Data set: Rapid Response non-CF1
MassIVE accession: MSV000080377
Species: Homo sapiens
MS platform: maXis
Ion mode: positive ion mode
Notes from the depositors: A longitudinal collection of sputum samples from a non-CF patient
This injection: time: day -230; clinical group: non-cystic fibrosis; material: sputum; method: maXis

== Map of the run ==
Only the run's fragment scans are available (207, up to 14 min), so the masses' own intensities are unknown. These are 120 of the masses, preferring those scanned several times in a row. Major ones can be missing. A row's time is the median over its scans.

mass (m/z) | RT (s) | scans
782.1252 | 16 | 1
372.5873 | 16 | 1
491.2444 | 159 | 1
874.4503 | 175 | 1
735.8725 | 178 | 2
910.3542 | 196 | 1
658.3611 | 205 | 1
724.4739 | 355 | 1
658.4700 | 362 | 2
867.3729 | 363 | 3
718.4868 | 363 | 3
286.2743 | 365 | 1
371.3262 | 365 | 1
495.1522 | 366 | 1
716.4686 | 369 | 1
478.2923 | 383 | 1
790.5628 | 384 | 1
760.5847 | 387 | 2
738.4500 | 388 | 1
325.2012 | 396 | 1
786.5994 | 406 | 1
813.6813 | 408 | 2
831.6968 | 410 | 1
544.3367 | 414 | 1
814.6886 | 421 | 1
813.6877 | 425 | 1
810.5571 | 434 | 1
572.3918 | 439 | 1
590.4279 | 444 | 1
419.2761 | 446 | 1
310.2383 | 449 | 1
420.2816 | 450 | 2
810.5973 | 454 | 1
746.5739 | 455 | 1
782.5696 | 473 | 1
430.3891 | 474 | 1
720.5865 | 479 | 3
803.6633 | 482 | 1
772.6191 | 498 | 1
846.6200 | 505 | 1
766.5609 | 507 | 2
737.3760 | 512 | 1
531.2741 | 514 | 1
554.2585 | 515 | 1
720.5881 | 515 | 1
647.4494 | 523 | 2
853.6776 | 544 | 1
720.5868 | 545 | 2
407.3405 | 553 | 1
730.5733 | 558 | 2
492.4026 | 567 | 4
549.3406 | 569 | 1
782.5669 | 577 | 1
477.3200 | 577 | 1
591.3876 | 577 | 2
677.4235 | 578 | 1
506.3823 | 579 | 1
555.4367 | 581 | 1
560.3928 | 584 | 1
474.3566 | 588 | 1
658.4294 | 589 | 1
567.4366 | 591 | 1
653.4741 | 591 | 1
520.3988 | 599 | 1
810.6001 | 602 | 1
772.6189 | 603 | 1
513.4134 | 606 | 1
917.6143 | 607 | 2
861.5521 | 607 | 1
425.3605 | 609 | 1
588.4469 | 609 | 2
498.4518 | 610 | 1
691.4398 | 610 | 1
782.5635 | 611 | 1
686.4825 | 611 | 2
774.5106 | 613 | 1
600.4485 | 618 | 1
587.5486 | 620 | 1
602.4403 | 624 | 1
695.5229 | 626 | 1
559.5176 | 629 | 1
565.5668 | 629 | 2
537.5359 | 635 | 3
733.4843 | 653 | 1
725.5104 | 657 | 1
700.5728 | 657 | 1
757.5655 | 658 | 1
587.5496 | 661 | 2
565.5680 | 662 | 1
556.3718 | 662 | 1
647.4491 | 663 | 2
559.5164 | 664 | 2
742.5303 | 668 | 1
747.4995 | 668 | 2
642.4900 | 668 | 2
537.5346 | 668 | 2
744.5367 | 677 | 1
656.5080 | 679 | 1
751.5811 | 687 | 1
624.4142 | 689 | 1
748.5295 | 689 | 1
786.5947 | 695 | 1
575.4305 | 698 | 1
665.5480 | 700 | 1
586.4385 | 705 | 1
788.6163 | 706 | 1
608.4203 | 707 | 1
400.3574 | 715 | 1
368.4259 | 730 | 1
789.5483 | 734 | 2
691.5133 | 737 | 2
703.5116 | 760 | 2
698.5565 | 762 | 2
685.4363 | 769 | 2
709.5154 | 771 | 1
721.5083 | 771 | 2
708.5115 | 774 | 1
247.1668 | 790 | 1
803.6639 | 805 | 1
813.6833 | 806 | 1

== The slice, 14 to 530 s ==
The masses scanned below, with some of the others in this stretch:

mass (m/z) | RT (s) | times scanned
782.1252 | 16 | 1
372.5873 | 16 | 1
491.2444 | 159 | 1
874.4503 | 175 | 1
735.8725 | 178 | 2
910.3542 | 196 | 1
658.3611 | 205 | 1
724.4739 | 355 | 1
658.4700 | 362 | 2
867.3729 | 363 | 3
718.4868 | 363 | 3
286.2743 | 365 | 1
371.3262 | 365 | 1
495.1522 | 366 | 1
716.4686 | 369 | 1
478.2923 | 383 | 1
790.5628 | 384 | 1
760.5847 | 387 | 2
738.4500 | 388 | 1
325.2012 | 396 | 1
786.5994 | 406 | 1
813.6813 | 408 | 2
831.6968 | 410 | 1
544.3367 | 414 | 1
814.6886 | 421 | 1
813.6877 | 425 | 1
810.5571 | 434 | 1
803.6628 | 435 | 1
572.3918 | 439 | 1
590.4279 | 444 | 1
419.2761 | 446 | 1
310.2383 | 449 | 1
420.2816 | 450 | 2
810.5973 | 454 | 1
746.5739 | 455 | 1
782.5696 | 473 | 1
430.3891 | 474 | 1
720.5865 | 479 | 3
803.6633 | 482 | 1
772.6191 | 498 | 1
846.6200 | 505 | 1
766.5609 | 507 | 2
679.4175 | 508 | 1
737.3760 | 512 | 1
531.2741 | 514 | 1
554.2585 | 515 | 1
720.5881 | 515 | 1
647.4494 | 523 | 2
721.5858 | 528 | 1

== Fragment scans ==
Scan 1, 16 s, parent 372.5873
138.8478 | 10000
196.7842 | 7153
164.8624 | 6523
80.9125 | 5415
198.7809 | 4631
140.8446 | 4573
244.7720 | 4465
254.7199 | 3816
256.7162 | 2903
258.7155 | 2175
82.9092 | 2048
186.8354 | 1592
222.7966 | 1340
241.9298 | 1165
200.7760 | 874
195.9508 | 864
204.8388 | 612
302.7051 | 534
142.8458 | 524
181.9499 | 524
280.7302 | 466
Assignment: Reads as inorganic or metal-containing ion. (p = 0.65)

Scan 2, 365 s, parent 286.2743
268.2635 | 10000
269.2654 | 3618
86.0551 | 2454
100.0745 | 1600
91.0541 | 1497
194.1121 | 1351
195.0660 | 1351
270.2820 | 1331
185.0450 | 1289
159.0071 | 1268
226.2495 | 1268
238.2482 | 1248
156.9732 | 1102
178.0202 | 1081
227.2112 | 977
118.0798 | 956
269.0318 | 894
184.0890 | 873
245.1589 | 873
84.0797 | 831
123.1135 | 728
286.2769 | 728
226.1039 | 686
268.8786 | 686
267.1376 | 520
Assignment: The ion is C17H36NO2+. Some main peaks are unassigned, so the spectrum may be mixed.

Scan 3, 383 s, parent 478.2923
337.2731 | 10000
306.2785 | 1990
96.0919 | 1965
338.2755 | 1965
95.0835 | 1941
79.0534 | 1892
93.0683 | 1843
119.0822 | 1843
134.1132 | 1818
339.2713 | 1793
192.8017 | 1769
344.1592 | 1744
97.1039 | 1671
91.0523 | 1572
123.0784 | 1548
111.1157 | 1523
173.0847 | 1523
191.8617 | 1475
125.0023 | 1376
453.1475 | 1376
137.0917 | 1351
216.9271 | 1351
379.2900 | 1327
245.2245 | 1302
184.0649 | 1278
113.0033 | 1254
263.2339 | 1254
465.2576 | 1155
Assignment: Likely the lipid LPE 18:2 (C23H44NO7P, [M+H]+).

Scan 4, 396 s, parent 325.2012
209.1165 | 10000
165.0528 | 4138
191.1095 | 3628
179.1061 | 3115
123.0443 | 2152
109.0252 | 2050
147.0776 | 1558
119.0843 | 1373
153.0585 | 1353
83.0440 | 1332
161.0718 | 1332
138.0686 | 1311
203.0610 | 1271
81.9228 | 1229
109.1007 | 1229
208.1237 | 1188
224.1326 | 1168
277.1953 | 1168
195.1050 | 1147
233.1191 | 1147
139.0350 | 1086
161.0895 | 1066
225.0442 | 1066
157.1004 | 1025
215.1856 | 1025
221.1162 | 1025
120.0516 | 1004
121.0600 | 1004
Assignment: Ion formula probably C18H29O5+. Some main peaks are unassigned, so the spectrum may be mixed.

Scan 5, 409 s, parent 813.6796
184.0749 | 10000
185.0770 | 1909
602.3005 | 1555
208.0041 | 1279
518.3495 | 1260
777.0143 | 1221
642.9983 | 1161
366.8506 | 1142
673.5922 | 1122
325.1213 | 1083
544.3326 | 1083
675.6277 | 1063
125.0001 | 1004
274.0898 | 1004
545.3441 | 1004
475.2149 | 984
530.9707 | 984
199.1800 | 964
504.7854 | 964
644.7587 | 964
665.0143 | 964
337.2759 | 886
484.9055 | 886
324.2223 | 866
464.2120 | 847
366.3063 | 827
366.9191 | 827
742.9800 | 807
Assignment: Ion formula probably C47H94N2O6P+. A better scan would help confirm this.

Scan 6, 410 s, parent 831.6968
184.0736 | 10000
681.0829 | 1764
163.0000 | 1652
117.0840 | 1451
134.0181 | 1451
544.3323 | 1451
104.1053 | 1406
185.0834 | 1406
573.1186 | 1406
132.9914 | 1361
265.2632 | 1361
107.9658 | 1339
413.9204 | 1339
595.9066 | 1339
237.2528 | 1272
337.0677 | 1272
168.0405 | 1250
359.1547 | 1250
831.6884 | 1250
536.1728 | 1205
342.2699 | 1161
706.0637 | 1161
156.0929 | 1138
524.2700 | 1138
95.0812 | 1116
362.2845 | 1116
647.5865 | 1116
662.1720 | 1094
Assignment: Tentatively the lipid SM 42:1;O3 (C47H95N2O7P, [M+H]+).

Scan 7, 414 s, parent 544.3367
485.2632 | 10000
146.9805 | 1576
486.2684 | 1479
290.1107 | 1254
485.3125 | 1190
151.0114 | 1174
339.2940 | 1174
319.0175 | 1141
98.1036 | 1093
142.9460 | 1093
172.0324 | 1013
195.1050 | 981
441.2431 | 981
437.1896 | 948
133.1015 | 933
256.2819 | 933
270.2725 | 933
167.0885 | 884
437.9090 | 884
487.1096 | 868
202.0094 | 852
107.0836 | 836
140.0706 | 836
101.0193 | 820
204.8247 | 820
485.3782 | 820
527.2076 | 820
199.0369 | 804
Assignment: Ion formula probably C26H52NNaO7P+. (p = 0.69). Likely class: Glycerophospholipids.
Peak formulas, by exact mass: 133.1015 C10H13+; 140.0706 C7H10NO2+; 290.1107 C10H22NNaO5P+; 485.2632 C23H43NaO7P+ loss of C3H9N

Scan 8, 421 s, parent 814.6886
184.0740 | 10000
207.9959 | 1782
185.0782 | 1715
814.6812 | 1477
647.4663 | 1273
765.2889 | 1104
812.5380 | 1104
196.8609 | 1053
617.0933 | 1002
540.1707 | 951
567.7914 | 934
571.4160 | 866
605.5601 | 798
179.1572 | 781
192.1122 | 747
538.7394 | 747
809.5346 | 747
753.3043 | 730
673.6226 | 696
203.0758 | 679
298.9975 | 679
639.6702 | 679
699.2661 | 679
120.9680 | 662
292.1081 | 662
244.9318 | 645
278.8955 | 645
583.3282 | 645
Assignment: Tentatively the lipid SM 42:2;O2 (C47H93N2O6P, [M+H]+). The selected precursor is its M+1 isotope peak. (p = 0.56)

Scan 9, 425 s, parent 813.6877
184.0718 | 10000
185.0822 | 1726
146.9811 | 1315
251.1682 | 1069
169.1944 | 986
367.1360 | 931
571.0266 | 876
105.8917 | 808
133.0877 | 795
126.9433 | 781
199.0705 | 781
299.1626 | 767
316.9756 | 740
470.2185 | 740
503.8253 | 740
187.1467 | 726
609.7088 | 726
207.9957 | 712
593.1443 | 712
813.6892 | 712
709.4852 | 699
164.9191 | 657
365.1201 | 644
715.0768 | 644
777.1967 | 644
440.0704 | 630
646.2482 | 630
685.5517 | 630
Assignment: Ion formula probably C47H94N2O6P+.

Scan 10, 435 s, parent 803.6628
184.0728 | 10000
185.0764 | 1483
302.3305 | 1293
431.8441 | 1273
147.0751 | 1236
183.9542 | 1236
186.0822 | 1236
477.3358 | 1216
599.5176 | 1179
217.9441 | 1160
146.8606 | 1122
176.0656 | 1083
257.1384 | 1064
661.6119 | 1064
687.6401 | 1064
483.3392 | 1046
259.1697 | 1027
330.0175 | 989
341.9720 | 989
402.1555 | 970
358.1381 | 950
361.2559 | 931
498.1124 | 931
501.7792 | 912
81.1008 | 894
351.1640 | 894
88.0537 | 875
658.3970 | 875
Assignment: Tentatively the lipid SM 40:0;O4 (C45H93N2O8P, [M+H-H2O]+). (p = 0.57).
Peak formulas, by exact mass: 259.1697 C17H23O2+; 477.3358 C25H50O6P+; 599.5176 C36H72O4P+

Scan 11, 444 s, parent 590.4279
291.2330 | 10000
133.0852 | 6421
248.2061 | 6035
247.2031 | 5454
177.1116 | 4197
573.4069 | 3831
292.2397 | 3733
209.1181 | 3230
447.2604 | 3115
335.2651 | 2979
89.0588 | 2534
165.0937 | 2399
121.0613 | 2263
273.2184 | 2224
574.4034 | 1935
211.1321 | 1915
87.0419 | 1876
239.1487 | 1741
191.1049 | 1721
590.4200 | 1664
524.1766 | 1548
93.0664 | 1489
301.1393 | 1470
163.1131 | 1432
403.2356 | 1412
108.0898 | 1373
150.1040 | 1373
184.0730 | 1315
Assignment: The ion is C31H60NO9+.

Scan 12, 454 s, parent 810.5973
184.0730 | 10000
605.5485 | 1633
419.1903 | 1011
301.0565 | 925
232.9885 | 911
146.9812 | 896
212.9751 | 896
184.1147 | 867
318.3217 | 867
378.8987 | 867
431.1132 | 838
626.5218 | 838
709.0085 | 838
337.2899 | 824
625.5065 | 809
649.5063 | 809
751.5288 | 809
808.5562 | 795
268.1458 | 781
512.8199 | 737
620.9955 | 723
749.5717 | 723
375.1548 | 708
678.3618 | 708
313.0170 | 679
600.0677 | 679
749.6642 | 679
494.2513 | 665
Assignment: Likely the lipid PC 38:4 (C46H84NO8P, [M+H]+). (p = 0.74).
Peak formulas, by exact mass: 337.2899 C25H37+; 375.1548 C17H28O7P+; 605.5485 C39H73O4+; 751.5288 C43H76O8P+ loss of C3H9N

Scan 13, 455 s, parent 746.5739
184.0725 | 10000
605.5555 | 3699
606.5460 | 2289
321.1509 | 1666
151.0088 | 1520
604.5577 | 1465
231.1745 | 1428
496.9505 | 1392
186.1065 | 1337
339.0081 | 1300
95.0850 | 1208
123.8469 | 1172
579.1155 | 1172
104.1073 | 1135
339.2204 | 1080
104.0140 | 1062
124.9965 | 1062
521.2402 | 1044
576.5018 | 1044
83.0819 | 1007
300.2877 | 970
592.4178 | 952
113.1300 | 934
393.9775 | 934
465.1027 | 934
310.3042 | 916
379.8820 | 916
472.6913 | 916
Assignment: Ion formula probably C41H81NO8P+. (p = 0.57).
Peak formulas, by exact mass: 95.0850 C7H11+; 104.1073 C5H14NO+; 231.1745 C16H23O+; 300.2877 C18H38NO2+; 339.2204 C22H29NO2+•; 606.5460 C38H72NO4+ loss of C3H9O4P

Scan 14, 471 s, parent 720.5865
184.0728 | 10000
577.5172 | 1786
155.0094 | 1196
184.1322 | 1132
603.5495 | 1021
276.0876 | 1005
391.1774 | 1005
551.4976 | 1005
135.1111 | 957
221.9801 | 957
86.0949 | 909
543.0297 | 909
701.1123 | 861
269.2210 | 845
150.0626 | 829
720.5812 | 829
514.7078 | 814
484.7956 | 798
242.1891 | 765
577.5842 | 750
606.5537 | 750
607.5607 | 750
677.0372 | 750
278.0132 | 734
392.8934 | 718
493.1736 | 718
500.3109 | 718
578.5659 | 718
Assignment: Likely the lipid PC O-32:0 (C40H82NO7P, [M+H]+). (p = 0.74).
Peak formulas, by exact mass: 155.0094 C3H8O5P+; 184.1322 C10H18NO2+; 242.1891 C17H24N+; 577.5172 C37H69O4+; 720.5812 precursor

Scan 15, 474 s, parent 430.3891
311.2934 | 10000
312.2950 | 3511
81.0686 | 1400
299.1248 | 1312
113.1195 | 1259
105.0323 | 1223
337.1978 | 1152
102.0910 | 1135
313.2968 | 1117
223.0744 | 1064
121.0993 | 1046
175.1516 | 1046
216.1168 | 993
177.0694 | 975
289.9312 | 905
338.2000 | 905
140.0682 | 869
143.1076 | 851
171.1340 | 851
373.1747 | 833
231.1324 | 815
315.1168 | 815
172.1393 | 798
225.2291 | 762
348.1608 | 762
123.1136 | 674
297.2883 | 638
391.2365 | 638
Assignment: Ion formula probably C25H52NO4+.

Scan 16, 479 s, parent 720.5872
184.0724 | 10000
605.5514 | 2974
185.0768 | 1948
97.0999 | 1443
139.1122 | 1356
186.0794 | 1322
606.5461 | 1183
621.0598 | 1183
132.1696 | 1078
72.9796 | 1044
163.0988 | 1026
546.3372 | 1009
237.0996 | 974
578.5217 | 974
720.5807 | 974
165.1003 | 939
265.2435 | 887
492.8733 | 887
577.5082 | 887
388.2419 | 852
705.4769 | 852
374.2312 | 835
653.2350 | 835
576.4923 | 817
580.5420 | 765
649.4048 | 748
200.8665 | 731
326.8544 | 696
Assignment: Tentatively the lipid PC O-32:0 (C40H83NO7P, [M]+). (p = 0.57).
Peak formulas, by exact mass: 139.1122 C9H15O+; 163.0988 C10H13NO+•; 605.5514 C39H73O4+; 606.5461 C38H72NO4+; 720.5807 precursor

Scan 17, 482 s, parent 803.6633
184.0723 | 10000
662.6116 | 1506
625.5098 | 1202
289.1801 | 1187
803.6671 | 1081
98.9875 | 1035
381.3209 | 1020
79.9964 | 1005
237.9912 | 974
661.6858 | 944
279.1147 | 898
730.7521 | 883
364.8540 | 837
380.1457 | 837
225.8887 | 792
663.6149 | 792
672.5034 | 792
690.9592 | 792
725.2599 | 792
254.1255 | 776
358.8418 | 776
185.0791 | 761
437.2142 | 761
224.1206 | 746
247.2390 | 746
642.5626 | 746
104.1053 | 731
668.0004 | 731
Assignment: Likely formula C45H93N2O8P ([M+H-H2O]+, ion C45H92N2O7P+). (p = 0.74).
Peak formulas, by exact mass: 247.2390 C13H31N2O2+; 279.1147 C15H20O3P+; 289.1801 C18H25O3+; 663.6149 C38H84N2O4P+ loss of C7H8O3; 803.6671 precursor

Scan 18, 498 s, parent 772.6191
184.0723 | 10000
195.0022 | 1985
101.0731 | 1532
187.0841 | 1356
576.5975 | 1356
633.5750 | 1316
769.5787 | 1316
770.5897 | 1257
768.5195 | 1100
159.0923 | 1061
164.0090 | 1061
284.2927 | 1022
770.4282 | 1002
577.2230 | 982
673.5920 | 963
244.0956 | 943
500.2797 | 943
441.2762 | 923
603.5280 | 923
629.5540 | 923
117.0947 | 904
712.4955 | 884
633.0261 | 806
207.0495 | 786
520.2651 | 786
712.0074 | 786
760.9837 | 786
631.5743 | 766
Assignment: Likely the lipid PC O-36:2 (C44H86NO7P, [M+H]+). (p = 0.74).
Peak formulas, by exact mass: 244.0956 C14H14NO3+; 284.2927 C18H38NO+

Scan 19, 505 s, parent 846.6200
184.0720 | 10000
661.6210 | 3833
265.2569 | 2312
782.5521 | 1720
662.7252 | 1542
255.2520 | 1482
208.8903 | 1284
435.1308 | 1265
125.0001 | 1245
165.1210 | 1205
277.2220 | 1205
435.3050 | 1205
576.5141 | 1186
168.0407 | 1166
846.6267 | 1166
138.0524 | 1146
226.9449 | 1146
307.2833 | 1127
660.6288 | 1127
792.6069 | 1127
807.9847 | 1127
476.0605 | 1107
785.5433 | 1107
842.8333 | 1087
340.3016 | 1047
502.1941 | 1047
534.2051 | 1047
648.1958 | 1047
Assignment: Likely formula C46H88NO10P ([M+H]+, ion C46H89NO10P+). (p = 0.74).
Peak formulas, by exact mass: 125.0001 C2H6O4P+; 168.0407 C8H8O4+•; 226.9449 C3H2NO9P+•; 435.3050 C33H39+; 576.5141 C33H71NO4P+; 660.6288 C43H82NO3+ loss of C3H7O7P; 661.6210 C40H86O4P+ loss of C6H3NO6; 792.6069 C43H87NO9P+ loss of C3H2O; 846.6267 precursor

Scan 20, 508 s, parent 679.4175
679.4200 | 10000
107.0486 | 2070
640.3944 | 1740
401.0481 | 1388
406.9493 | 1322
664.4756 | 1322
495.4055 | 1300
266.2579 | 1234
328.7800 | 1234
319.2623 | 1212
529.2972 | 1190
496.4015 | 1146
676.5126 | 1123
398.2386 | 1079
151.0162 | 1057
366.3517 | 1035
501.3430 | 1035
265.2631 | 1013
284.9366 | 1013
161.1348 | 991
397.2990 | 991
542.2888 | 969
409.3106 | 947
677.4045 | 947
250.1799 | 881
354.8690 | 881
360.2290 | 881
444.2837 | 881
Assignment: Ion formula probably C39H60NaO8+. Another ion of the same compound would help confirm this.

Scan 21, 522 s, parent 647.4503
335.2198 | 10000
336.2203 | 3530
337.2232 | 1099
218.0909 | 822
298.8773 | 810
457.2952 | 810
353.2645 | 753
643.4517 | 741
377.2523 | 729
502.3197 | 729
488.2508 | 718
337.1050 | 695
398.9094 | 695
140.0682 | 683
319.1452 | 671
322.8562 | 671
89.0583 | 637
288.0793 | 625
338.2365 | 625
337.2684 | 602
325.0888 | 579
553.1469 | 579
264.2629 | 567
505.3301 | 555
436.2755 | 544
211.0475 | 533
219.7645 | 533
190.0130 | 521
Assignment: Ion formula probably C36H64NaO8+. (p = 0.59).
Peak formulas, by exact mass: 325.0888 C13H18NaO8+; 353.2645 C19H38NaO4+; 377.2523 C19H37O7+

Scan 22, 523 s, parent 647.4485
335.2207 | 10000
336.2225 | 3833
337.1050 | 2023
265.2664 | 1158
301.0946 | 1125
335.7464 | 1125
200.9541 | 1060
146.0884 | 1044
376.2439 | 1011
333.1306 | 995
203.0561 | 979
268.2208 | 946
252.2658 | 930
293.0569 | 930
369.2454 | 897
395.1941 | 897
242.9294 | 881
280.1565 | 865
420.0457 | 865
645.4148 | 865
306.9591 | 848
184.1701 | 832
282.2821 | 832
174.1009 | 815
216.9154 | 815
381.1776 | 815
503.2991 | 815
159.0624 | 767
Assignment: Ion formula probably C36H64NaO8+.

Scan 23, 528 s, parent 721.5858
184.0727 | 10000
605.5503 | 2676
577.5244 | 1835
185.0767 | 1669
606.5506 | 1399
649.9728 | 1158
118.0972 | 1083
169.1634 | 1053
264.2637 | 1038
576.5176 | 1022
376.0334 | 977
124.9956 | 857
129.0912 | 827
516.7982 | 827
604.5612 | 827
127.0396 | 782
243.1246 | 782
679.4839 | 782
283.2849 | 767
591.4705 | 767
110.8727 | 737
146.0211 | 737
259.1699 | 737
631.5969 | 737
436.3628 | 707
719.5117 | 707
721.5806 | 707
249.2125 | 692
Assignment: Likely the lipid PC O-31:1 (C39H78NO7P, [M+NH4]+). (p = 0.74).
Peak formulas, by exact mass: 127.0396 C6H7O3+; 129.0912 C7H13O2+; 146.0211 CH9NO5P+; 259.1699 C17H23O2+; 591.4705 C33H68O6P+ loss of C6H14N2O; 721.5806 precursor

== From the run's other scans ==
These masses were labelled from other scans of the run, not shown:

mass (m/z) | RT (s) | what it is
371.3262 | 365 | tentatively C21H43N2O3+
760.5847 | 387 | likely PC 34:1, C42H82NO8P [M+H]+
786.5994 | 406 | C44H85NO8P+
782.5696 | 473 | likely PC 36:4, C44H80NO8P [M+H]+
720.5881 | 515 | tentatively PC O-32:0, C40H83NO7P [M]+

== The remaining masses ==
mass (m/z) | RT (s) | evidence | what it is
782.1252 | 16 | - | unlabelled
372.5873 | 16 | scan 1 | probably an inorganic or metal-containing ion
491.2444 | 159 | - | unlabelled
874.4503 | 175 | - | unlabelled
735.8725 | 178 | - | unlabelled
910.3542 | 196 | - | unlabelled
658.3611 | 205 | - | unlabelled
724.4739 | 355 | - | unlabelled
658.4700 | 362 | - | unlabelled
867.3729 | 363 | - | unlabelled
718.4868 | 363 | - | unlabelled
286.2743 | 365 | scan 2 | probably C17H36NO2+ (the spectrum may be mixed)
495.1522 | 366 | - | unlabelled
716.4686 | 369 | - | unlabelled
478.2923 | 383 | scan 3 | likely LPE 18:2, C23H44NO7P [M+H]+
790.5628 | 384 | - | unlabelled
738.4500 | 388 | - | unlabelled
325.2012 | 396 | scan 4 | tentatively C18H29O5+ (the spectrum may be mixed)
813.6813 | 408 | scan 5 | tentatively C47H94N2O6P+
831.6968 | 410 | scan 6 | tentatively SM 42:1;O3, C47H95N2O7P [M+H]+
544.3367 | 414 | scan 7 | tentatively C26H52NNaO7P+
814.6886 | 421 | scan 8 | perhaps an isotope peak of C47H94N2O6P+
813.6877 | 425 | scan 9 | tentatively C47H94N2O6P+
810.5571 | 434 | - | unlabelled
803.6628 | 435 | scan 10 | tentatively SM 40:0;O4, C45H93N2O8P [M+H-H2O]+
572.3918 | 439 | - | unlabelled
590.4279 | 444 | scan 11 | probably C31H60NO9+
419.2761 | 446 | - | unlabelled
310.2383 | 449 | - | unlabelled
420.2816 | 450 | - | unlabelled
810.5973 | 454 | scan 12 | likely PC 38:4, C46H84NO8P [M+H]+
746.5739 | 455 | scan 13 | tentatively C41H81NO8P+
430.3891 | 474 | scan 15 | tentatively C25H52NO4+
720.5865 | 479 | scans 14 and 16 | likely PC O-32:0, C40H82NO7P [M+H]+
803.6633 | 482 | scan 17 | probably C45H93N2O8P [M+H-H2O]+
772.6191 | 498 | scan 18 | likely PC O-36:2, C44H86NO7P [M+H]+
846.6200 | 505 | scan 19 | probably C46H88NO10P [M+H]+
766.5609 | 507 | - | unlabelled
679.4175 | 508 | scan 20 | tentatively C39H60NaO8+
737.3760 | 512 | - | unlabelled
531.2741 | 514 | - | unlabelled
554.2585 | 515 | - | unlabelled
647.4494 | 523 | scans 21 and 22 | tentatively C36H64NaO8+
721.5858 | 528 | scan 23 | likely PC O-31:1, C39H78NO7P [M+NH4]+